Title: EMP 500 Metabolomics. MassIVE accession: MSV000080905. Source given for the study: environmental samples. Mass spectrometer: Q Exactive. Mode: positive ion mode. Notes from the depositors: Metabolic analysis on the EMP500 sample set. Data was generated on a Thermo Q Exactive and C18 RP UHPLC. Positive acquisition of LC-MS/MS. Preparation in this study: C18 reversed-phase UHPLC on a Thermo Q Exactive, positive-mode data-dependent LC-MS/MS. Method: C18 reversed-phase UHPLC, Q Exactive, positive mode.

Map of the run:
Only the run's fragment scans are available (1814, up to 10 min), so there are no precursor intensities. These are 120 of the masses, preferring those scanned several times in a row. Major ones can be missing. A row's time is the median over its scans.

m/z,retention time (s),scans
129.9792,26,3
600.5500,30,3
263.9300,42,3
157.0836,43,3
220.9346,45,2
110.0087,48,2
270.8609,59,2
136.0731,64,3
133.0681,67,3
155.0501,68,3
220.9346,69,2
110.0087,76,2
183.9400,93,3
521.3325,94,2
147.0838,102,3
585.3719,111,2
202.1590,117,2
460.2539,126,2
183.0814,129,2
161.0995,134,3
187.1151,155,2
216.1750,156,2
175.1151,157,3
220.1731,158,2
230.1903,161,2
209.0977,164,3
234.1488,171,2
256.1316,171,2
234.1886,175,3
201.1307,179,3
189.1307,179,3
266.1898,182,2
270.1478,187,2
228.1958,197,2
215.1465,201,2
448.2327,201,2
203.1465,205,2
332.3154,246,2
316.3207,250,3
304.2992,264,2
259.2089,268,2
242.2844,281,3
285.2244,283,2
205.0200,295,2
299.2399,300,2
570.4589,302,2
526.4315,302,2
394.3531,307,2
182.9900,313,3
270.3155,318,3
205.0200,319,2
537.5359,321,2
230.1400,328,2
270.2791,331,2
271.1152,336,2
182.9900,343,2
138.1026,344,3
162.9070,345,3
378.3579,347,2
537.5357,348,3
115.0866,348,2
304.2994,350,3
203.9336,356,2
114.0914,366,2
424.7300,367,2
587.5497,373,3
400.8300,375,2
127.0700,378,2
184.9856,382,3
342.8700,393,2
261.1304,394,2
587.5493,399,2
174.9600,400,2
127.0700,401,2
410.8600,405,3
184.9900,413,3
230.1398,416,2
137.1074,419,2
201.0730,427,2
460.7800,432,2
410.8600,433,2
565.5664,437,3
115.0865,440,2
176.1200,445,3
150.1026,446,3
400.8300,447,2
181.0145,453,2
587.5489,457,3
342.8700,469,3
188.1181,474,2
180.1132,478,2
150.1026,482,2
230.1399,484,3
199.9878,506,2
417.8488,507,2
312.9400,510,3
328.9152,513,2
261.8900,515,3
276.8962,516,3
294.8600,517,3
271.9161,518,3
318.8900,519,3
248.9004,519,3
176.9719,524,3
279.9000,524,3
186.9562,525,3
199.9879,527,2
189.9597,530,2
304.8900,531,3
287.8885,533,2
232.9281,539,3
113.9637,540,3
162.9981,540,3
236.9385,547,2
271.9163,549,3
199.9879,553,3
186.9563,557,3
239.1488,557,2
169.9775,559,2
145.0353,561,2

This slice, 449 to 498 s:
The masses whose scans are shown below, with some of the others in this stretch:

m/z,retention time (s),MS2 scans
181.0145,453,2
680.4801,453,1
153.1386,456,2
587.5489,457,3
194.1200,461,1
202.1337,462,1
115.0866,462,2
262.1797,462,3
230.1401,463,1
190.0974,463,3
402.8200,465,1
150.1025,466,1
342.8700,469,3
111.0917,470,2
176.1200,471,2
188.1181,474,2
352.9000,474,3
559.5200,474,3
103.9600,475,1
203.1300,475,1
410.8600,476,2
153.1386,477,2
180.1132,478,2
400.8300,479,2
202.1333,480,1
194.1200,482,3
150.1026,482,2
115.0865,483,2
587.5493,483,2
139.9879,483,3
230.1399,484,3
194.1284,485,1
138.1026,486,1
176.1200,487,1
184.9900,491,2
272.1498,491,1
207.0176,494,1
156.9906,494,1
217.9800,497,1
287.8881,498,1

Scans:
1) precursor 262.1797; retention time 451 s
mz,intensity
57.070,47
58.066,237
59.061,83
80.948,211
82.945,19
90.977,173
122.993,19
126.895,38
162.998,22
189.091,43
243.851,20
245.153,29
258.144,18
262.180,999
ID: The ion is C16H24NO2+. This scan alone may not settle the call.

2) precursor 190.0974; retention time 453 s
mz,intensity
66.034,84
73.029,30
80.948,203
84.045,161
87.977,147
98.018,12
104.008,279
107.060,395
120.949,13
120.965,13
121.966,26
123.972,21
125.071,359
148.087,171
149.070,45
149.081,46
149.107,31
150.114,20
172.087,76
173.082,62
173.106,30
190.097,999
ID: Best ion formula, uncertain: C10H12N3O+. Estimated probability 0.66.
Chance of each structure for C10H11N3O [M+H]+:
- Cc1cc(C)n2c(=O)cc(C)nc2n1 (in silico), p=0.11
- none of these, p=0.89
Peaks:
- 66.034: C4H4N+
- 84.045: C4H6NO+
- 107.060: C6H7N2+ loss of C4H5NO
- 125.071: C6H9N2O+ loss of C4H3N
- 148.087: C8H10N3+ loss of C2H2O
- 149.070: C8H9N2O+ loss of C2H3N
- 172.087: C10H10N3+ loss of H2O
- 190.097: precursor

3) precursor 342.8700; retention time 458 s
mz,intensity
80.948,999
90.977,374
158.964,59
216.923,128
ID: Reads as inorganic or metal-containing ion. Estimated probability 0.80.

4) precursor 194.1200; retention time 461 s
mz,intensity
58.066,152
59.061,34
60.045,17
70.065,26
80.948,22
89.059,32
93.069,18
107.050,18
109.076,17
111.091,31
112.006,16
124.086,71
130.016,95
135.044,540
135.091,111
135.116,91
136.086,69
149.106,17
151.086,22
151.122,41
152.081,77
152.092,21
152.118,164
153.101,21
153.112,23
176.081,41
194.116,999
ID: By mass alone: 89.059 C4H9O2+, 58.066 C3H8N+. No confident formula. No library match.

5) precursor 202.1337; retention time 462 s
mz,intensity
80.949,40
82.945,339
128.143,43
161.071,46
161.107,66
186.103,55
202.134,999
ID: Best ion formula, uncertain: C12H16N3+.

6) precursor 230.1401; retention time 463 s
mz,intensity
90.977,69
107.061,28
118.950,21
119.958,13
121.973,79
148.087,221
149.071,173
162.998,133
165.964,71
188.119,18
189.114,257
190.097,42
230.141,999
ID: Best ion formula, uncertain: C12H16N5+.

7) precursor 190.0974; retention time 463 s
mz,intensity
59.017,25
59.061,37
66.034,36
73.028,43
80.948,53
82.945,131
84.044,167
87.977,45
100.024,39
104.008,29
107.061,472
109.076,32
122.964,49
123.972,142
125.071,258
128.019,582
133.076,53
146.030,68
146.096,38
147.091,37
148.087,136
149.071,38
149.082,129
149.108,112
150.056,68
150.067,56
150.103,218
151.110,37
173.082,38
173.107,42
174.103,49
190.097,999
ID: Likely formula C10H11N3O ([M+H]+, ion C10H12N3O+). This scan alone may not settle the call. Estimated probability 0.78.
Chance of each structure for C10H11N3O [M+H]+:
- Cc1cc(C)n2c(=O)cc(C)nc2n1 (in silico), p=0.17
- none of these, p=0.83
Peaks:
- 59.061: C2H7N2+
- 66.034: C4H4N+
- 84.044: C4H6NO+
- 107.061: C6H7N2+ loss of C4H5NO
- 109.076: C6H9N2+ loss of C4H3NO
- 125.071: C6H9N2O+ loss of C4H3N
- 133.076: C8H9N2+ loss of C2H3NO
- 147.091: C9H11N2+ loss of HNCO
- 148.087: C8H10N3+ loss of C2H2O
- 149.071: C8H9N2O+ loss of C2H3N
- 150.067: C7H8N3O+ loss of C3H4
- 190.097: precursor

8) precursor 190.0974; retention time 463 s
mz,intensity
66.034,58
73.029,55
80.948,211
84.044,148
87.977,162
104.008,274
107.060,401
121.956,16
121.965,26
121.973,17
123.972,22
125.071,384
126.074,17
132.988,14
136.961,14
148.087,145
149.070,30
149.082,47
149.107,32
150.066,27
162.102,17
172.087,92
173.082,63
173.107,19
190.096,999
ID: Best ion formula, uncertain: C10H12N3O+. Estimated probability 0.66.
Chance of each structure for C10H11N3O [M+H]+:
- Cc1cc(C)n2c(=O)cc(C)nc2n1 (in silico), p=0.11
- none of these, p=0.89
Peaks:
- 66.034: C4H4N+
- 84.044: C4H6NO+
- 107.060: C6H7N2+ loss of C4H5NO
- 125.071: C6H9N2O+ loss of C4H3N
- 148.087: C8H10N3+ loss of C2H2O
- 149.070: C8H9N2O+ loss of C2H3N
- 150.066: C7H8N3O+ loss of C3H4
- 172.087: C10H10N3+ loss of H2O
- 190.096: precursor

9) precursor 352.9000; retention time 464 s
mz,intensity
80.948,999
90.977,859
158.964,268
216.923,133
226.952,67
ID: Reads as inorganic or metal-containing ion. Estimated probability 0.80.

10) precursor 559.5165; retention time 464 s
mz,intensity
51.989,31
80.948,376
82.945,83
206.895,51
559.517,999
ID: Reads as inorganic or metal-containing ion. Estimated probability 0.80.

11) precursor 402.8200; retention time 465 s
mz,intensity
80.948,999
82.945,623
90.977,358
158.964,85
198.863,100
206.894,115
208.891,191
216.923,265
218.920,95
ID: Reads as inorganic or metal-containing ion. Estimated probability 0.80.

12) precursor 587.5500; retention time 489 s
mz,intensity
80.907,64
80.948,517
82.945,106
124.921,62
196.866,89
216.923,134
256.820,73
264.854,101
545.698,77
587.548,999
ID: Best ion formula, uncertain: C36H72N2NaO2+. Another ion of the same compound would help confirm this.

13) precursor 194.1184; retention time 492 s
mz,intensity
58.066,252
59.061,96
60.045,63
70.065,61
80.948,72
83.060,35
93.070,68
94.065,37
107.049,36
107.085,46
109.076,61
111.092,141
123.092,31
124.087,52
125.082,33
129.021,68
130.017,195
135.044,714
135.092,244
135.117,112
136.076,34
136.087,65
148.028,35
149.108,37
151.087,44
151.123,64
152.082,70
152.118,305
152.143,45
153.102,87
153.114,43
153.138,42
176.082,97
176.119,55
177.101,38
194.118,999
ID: The ion is C11H16NO2+. This scan alone may not settle the call.

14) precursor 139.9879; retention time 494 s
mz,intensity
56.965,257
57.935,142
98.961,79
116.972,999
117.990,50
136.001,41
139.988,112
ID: Reads as nickel adduct ion (NiC4H6N2+). Estimated probability 0.60.

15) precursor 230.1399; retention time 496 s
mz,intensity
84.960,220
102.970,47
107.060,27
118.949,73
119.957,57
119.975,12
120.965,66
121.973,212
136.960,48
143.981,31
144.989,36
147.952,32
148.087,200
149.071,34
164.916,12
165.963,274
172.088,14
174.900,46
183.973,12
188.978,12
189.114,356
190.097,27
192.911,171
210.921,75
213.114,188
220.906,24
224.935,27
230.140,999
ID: Best ion formula, uncertain: C12H16N5+.

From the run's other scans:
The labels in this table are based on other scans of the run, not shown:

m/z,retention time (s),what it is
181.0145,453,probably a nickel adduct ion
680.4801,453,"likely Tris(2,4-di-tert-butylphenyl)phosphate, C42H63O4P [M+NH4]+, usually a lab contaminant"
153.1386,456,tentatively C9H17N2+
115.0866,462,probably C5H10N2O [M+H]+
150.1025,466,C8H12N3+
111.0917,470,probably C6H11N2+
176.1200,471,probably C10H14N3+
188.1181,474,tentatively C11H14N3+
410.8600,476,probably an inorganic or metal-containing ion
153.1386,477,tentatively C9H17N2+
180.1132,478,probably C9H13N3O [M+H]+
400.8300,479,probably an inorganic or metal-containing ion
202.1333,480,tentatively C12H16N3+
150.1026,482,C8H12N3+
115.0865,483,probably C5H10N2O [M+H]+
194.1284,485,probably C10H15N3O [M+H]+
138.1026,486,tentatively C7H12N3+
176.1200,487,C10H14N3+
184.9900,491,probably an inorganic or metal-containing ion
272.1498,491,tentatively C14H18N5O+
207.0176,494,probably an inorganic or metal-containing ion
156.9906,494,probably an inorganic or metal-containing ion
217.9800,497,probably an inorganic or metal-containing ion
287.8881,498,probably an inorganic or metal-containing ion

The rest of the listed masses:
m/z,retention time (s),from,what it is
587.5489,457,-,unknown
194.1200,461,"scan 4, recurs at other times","unknown (perhaps background, or a peak's tail)"
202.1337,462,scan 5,tentatively C12H16N3+
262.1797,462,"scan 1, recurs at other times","probably C16H24NO2+ (perhaps background, or a peak's tail)"
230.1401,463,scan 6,tentatively C12H16N5+
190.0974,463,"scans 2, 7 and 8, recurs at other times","probably C10H11N3O [M+H]+ (perhaps background, or a peak's tail)"
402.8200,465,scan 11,probably an inorganic or metal-containing ion
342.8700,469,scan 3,probably an inorganic or metal-containing ion
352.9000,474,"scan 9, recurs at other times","probably an inorganic or metal-containing ion (perhaps background, or a peak's tail)"
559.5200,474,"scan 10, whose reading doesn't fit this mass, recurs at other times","unknown (perhaps background, or a peak's tail)"
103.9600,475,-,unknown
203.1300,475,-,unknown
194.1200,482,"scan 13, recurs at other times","probably C11H16NO2+ (perhaps background, or a peak's tail)"
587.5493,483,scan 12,tentatively C36H72N2NaO2+
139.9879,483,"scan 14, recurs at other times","probably a nickel adduct ion (perhaps background, or a peak's tail)"
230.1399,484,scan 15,tentatively C12H16N5+